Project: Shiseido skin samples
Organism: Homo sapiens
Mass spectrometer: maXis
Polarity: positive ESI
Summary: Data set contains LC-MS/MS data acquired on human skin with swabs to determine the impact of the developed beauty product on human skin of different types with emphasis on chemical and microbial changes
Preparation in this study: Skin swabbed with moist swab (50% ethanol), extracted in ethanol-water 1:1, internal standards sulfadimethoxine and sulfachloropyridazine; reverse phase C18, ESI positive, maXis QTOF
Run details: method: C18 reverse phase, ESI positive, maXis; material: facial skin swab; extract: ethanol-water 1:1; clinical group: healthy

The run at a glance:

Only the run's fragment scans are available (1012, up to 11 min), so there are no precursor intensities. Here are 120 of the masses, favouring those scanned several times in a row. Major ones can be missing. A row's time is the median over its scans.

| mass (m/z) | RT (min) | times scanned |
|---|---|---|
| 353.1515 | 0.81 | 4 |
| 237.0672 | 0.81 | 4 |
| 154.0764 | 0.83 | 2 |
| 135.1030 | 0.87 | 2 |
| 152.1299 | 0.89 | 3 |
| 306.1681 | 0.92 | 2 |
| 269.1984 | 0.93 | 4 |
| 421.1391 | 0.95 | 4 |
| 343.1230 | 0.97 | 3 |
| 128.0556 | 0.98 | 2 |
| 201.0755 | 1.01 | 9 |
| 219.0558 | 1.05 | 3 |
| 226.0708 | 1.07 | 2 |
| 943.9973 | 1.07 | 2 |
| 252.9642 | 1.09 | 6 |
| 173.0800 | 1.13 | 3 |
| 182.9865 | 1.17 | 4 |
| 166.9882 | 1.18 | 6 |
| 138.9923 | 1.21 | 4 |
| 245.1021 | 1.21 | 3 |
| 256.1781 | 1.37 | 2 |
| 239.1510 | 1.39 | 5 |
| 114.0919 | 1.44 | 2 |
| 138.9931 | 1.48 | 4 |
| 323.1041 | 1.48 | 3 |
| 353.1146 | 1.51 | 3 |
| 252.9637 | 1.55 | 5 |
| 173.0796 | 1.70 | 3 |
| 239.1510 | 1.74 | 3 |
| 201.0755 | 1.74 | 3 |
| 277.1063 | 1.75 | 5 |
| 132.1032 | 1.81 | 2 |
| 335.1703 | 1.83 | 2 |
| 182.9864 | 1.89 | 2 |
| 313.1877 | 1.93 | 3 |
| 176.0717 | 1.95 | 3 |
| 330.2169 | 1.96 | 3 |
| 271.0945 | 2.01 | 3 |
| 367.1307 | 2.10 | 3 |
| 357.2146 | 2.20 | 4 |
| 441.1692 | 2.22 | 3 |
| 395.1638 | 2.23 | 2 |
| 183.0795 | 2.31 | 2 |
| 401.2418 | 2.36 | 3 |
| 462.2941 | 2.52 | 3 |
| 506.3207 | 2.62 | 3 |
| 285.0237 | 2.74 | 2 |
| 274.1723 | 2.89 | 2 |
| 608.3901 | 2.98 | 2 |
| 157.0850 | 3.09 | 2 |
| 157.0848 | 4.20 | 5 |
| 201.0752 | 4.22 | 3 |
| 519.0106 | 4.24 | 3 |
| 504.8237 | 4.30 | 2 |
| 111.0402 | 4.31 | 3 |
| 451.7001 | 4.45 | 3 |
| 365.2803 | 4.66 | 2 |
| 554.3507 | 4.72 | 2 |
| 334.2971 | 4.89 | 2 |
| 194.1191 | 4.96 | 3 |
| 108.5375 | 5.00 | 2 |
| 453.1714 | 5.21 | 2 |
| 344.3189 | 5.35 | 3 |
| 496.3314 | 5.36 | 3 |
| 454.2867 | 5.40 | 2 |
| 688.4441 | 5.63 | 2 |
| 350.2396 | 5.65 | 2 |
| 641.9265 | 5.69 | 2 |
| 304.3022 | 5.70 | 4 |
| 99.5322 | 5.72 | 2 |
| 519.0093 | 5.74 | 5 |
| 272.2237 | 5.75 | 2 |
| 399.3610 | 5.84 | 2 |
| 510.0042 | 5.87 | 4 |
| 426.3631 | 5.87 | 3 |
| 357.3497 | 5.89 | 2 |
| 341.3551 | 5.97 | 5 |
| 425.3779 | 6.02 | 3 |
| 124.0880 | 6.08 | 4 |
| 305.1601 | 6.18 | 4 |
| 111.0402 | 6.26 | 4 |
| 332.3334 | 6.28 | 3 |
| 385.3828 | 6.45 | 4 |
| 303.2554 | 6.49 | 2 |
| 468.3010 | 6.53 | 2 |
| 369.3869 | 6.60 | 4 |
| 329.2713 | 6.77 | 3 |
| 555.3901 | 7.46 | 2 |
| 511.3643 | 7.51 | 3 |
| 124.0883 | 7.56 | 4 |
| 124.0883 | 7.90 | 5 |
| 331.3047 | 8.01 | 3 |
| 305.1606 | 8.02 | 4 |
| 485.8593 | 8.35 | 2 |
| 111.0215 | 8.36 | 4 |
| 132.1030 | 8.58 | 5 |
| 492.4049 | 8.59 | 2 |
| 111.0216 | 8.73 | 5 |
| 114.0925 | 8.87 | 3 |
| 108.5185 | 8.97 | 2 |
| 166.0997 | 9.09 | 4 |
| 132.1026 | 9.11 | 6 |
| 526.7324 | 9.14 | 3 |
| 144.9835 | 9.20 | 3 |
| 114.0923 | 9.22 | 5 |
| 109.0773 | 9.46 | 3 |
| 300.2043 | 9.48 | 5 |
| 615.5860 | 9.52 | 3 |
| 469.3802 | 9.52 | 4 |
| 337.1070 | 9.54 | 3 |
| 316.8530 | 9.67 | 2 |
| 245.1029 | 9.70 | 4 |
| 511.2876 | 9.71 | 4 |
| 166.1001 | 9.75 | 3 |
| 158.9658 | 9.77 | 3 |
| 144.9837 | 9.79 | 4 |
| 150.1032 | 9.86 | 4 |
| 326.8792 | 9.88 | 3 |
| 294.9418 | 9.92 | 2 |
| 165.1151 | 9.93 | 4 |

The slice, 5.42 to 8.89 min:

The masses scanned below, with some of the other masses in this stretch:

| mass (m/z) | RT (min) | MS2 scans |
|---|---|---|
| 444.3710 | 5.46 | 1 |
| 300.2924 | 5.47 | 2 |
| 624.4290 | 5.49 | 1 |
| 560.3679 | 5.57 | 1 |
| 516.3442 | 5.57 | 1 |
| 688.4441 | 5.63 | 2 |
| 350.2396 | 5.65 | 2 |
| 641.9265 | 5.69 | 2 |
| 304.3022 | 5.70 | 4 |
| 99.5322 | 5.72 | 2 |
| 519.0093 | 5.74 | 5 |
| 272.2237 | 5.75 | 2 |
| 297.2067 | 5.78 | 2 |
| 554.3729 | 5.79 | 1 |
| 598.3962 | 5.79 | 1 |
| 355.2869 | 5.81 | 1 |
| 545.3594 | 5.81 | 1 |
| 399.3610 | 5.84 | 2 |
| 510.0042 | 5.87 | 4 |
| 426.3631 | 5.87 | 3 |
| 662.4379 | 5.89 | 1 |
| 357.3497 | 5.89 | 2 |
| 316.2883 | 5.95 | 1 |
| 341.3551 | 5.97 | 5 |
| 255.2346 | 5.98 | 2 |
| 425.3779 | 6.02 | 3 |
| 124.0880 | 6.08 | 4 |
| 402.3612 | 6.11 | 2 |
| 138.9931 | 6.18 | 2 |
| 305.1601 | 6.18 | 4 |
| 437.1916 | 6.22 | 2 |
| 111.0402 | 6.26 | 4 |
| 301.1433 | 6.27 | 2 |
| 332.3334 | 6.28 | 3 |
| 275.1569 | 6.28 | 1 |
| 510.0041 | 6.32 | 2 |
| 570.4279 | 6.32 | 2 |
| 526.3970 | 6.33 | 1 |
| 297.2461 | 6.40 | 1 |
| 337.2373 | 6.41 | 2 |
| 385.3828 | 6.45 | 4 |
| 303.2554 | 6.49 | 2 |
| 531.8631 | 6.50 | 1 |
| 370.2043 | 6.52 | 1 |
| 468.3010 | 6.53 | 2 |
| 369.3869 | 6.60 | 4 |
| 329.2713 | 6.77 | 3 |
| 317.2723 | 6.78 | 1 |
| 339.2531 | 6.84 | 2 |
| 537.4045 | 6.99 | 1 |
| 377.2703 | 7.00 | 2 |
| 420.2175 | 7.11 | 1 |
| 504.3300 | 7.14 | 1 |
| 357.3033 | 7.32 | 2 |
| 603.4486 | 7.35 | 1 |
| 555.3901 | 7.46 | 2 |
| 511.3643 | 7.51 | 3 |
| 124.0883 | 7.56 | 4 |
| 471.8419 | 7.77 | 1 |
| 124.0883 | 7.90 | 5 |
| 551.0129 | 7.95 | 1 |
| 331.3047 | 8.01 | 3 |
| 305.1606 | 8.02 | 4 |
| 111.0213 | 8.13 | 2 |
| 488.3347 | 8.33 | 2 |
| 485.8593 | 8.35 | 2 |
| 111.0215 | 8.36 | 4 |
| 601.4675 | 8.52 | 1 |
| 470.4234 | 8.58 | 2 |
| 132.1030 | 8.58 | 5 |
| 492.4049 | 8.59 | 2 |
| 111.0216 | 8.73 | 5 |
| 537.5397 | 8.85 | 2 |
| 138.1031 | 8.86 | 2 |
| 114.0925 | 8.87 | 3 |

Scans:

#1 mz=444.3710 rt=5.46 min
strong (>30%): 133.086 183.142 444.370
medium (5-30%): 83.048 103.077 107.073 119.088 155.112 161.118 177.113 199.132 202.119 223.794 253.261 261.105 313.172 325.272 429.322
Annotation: By mass alone: 103.077 C5H11O2+.

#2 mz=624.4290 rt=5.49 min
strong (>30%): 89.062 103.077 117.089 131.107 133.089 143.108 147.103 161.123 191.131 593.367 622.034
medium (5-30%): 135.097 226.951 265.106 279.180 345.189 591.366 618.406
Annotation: By mass alone: 103.077 C5H11O2+.

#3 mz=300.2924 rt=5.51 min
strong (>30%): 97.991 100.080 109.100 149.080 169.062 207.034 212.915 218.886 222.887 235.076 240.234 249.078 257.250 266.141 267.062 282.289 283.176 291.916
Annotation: Ion formula probably C18H38NO2+. This scan alone may not settle the call. Some main peaks are unassigned, so the spectrum may be mixed.

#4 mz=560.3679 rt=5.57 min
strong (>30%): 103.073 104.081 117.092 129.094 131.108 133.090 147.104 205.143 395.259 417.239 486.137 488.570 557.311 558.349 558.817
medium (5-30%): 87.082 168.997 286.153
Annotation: By mass alone: 131.108 C7H15O2+, 104.081 C3H10N3O+, 87.082 C5H11O+.

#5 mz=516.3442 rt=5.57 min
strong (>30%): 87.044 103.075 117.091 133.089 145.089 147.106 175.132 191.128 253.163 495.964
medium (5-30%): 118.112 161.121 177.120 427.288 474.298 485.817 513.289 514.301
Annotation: Losses from the precursor: C3H6 to 474.298. By mass alone: 87.044 C4H7O2+.

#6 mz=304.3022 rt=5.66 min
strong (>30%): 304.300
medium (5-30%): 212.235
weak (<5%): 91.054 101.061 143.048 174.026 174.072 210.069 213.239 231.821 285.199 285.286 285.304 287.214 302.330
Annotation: Ion formula probably C21H38N+.

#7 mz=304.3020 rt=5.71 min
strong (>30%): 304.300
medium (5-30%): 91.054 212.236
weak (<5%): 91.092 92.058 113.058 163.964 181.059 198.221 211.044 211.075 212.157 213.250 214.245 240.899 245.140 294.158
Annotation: [M]+ of C21H38N; a weak lead is Benzododecinium, CCCCCCCCCCCC[N+](C)(C)Cc1ccccc1 or something close to it.

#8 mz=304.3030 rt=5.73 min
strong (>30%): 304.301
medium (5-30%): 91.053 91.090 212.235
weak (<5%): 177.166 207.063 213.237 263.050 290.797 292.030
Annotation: Ion formula probably C21H38N+. Likely class: Benzene and substituted derivatives.
Peak formulas, by exact mass:
304.301 precursor
212.235 C14H30N+
177.166 C13H21+
91.053 C7H7+

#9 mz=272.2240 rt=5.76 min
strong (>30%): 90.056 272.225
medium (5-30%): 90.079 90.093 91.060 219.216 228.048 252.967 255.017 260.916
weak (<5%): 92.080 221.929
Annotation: Ion formula probably C15H30NO3+. Likely class: Carboxylic acids and derivatives.
Peak formulas, by exact mass:
272.225 precursor
90.093 C4H12NO+
90.056 C3H8NO2+

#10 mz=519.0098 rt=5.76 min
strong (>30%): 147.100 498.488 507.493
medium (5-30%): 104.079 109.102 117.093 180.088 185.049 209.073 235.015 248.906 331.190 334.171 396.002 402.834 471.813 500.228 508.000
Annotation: By mass alone: 109.102 C8H13+.

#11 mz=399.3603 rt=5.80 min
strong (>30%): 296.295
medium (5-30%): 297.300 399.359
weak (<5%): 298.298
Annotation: [M+H]+ of C23H46N2O3; probably pendecamaine, CCCCCCCCCCCCCCCC(=O)NCCC[N+](C)(C)CC(=O)[O-] or a near isomer. Likely class: Carboxylic acids and derivatives.
Peak formulas, by exact mass:
399.359 precursor
296.295 C19H38NO+

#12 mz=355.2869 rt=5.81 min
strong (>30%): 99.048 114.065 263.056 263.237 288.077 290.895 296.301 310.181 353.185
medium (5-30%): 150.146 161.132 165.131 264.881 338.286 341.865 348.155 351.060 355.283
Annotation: Ion formula probably C21H39O4+. This scan alone may not settle the call. Some main peaks are unassigned, so the spectrum may be mixed.

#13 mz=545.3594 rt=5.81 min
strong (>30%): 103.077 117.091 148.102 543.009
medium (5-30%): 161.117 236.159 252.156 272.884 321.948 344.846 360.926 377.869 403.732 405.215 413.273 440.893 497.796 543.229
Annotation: By mass alone: 103.077 C5H11O2+.

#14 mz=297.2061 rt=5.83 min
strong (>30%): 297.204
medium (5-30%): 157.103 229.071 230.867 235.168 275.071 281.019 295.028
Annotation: Ion formula C15H30NaO4+; adduct and structure open. Another ion of the same compound would help confirm this.

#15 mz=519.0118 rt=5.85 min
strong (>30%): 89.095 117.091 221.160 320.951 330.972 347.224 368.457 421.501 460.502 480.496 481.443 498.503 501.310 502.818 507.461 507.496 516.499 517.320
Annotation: By mass alone: 89.095 C5H13O+.

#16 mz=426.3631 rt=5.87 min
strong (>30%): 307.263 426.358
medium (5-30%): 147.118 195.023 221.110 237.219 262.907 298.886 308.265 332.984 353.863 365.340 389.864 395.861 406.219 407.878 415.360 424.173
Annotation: Formula candidates: C25H48NO4+ 0.09.

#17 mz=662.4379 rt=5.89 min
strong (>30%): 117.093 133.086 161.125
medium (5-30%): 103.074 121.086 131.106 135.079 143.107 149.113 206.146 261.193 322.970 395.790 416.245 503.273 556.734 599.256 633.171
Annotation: By mass alone: 121.086 C5H13O3+, 117.093 C6H13O2+.

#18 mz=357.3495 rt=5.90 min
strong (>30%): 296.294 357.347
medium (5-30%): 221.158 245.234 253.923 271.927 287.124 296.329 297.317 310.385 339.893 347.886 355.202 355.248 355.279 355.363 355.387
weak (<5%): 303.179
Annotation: [M+H]+ of C21H44N2O2; a weak lead is 3-(hexadecanoylamino)-N,N-dimethylpropan-1-amine oxide, CCCCCCCCCCCCCCCC(=O)NCCC[N+](C)(C)[O-] or something close to it. This scan alone may not settle the call.
Peak formulas, by exact mass:
357.347 precursor
297.317 C20H41O+
296.329 C20H42N+
296.294 C19H38NO+

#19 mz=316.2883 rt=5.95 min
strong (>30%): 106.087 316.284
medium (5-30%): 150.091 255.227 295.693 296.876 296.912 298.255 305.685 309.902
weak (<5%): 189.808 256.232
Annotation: Ion formula probably C18H38NO3+. This scan alone may not settle the call.
Structure candidates for C18H37NO3 [M+H]+, most likely first:
N,N-bis(2-hydroxyethyl)tetradecanamide, CCCCCCCCCCCCCC(=O)N(CCO)CCO: 22%
none of these: 78%
Peak formulas, by exact mass:
316.284 precursor
106.087 C4H12NO2+

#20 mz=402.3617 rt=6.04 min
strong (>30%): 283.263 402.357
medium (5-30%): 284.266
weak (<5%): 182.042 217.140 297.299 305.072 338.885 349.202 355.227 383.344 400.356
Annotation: [M]+ of C23H48NO4; a weak lead is 2-hexadecanoyloxyethyl-bis(2-hydroxyethyl)-methylazanium, CCCCCCCCCCCCCCCC(=O)OCC[N+](C)(CCO)CCO or something close to it. This scan alone may not settle the call.
Peak formulas, by exact mass:
402.357 precursor
283.263 C18H35O2+

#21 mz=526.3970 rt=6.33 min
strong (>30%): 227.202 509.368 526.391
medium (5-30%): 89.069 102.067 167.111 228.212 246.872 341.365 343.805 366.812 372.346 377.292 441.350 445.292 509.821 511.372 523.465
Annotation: Ion formula probably C26H56NO9+. Another ion of the same compound would help confirm this.

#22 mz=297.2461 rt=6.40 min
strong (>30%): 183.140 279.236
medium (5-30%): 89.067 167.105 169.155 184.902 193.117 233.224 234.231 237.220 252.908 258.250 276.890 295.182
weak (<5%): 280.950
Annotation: Ion formula probably C18H33O3+. This scan alone may not settle the call.

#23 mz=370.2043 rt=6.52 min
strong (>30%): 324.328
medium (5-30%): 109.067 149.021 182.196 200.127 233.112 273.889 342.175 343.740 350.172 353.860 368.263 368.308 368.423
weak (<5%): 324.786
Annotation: Ion formula probably C22H28NO4+. This scan alone may not settle the call. Some main peaks are unassigned, so the spectrum may be mixed.

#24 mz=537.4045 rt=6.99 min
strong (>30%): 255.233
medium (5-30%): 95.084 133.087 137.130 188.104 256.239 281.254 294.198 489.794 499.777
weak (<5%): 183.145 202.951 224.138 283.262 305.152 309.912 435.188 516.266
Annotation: [M+H]+ of C28H56O9; a weak lead is CCCCCCCCCCCCCC(=O)OCCOCCOCCOCCOCCOCCOCCO or something close to it. This scan alone may not settle the call.
Peak formulas, by exact mass:
283.262 C18H35O2+
255.233 C16H31O2+
133.087 C6H13O3+

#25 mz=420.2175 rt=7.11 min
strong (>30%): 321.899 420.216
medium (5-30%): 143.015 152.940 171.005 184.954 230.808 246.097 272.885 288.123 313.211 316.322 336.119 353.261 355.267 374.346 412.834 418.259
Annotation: Ion formula probably C24H31NNaO4+. Another ion of the same compound would help confirm this. Some main peaks are unassigned, so the spectrum may be mixed.

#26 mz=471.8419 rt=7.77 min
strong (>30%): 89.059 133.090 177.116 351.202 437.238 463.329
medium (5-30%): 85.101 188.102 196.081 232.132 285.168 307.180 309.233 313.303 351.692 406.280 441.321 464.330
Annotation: By mass alone: 89.059 C4H9O2+, 85.101 C6H13+. Often a marker: 89.059 (polyethylene glycol unit); isomers are possible.

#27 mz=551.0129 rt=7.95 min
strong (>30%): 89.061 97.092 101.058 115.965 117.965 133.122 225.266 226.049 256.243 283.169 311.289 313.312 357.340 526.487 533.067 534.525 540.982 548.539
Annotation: By mass alone: 133.122 C7H17O2+, 89.061 C4H9O2+. Often a marker: 89.061 (polyethylene glycol unit); isomers are possible.

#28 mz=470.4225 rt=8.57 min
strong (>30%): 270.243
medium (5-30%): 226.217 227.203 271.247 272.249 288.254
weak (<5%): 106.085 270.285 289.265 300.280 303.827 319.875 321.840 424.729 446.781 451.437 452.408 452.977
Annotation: C28H56NO4+; most likely C28H55NO4 as [M+H]+. No structure assigned. Likely class: Fatty Acyls. This scan alone may not settle the call.
Structure candidates for C28H55NO4 [M+H]+, most likely first:
2-[dodecanoyl(2-hydroxyethyl)amino]ethyl dodecanoate, CCCCCCCCCCCC(=O)OCCN(CCO)C(=O)CCCCCCCCCCC: 38%
2-(2-dodecanoyloxyethylamino)ethyl dodecanoate, CCCCCCCCCCCC(=O)OCCNCCOC(=O)CCCCCCCCCCC: 7%
none of these: 55%
Peak formulas, by exact mass:
288.254 C16H34NO3+
270.243 C16H32NO2+
227.203 C14H27O2+
226.217 C14H28NO+

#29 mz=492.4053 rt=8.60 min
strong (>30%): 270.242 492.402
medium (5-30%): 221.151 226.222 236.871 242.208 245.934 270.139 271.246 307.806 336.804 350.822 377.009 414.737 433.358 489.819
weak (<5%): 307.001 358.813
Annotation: Elutes with scan 28, and the two masses fit one molecule, C28H55NO4, as [M+H]+ there and [M+Na]+ here. The ion is then C28H55NNaO4+.

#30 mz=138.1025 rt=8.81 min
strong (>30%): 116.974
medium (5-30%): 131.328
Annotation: Ion formula probably C7H12N3+. This scan alone may not settle the call.

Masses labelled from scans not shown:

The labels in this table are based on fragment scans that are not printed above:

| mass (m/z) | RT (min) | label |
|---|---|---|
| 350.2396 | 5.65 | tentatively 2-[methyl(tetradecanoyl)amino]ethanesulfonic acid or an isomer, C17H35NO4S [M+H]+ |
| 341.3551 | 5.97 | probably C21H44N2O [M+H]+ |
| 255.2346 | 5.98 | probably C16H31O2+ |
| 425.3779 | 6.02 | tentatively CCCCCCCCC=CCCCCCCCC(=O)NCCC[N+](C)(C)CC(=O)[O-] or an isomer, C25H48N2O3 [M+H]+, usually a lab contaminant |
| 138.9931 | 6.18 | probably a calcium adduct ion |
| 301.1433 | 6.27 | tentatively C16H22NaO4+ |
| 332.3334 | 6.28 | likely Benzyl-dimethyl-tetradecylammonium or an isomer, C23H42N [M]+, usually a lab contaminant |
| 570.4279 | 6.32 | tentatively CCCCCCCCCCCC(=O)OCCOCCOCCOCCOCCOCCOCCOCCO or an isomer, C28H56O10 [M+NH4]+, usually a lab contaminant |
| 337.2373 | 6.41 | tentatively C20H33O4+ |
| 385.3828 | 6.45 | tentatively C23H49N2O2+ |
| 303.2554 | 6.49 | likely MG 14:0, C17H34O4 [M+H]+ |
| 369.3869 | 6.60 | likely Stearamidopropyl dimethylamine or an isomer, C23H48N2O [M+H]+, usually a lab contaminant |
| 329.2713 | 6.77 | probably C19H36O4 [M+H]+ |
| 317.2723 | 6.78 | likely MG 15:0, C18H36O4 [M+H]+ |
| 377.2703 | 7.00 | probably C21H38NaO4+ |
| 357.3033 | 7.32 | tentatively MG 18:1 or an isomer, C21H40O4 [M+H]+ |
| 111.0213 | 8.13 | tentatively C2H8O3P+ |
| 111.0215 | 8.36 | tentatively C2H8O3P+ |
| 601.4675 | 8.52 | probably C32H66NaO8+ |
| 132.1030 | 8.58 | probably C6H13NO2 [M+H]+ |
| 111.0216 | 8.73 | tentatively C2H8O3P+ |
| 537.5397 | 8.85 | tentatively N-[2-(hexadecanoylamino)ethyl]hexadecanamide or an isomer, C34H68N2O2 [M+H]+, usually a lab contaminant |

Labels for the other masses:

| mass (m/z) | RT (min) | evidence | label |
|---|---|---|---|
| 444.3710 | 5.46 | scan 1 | not assigned |
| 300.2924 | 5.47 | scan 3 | tentatively C18H38NO2+ (the spectrum may be mixed) |
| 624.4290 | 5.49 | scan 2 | not assigned |
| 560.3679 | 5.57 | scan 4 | not assigned |
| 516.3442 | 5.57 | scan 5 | not assigned |
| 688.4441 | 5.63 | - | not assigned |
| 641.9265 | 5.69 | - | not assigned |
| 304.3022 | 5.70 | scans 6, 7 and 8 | tentatively Benzododecinium or an isomer, C21H38N [M]+, usually a lab contaminant |
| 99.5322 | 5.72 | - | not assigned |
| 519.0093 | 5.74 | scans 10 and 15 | not assigned |
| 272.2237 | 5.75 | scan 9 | tentatively C15H30NO3+ |
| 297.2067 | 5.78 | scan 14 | probably C15H30NaO4+ |
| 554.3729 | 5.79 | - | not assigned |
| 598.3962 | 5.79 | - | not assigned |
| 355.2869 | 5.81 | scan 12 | tentatively C21H39O4+ (the spectrum may be mixed) |
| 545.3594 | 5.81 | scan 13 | not assigned |
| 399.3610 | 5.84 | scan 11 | likely pendecamaine or an isomer, C23H46N2O3 [M+H]+, usually a lab contaminant |
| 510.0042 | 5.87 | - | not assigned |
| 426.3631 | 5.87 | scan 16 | not assigned |
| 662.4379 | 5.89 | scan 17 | not assigned |
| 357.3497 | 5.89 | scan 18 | tentatively 3-(hexadecanoylamino)-N,N-dimethylpropan-1-amine oxide or an isomer, C21H44N2O2 [M+H]+, usually a lab contaminant |
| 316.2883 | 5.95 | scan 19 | tentatively C18H38NO3+ |
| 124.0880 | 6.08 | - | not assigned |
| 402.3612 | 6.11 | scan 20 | tentatively 2-hexadecanoyloxyethyl-bis(2-hydroxyethyl)-methylazanium or an isomer, C23H48NO4 [M]+, usually a lab contaminant |
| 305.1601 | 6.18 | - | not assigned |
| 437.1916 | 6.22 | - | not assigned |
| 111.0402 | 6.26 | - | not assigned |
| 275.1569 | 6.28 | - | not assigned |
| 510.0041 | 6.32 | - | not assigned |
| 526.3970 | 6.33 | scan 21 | tentatively C26H56NO9+ |
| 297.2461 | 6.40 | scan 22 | tentatively C18H33O3+ |
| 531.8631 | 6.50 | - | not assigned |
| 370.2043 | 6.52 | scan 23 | tentatively C22H28NO4+ (the spectrum may be mixed) |
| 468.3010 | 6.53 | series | probably a PEG-type polymer or detergent, in a series 44.026 Da apart in neutral mass |
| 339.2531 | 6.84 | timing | probably [M+Na]+ of the molecule that gives 317.2723 (likely MG 15:0) |
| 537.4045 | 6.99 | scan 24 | tentatively CCCCCCCCCCCCCC(=O)OCCOCCOCCOCCOCCOCCOCCO or an isomer, C28H56O9 [M+H]+, usually a lab contaminant |
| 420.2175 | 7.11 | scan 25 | tentatively C24H31NNaO4+ (the spectrum may be mixed) |
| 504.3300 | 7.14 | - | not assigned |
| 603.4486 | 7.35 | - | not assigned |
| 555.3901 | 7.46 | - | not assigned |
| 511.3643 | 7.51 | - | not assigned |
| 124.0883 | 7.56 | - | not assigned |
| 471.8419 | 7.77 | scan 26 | not assigned |
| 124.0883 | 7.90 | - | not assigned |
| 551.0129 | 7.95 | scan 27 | not assigned |
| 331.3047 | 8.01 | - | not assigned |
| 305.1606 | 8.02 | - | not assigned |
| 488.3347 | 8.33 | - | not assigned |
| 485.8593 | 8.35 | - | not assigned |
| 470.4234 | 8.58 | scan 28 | probably C28H55NO4 [M+H]+ |
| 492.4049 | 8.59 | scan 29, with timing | probably [M+Na]+ of the molecule that gives 470.4234 (C28H55NO4) |
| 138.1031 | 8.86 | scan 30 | tentatively C7H12N3+ |
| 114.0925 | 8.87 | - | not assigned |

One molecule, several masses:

- At 6.78 min, 2 masses probably come from one molecule, likely MG 15:0 (C18H36O4): 317.2723 [M+H]+ and 339.2531 [M+Na]+.
- At 8.58 min, 2 masses probably come from one molecule, C28H55NO4: 470.4234 [M+H]+ and 492.4049 [M+Na]+.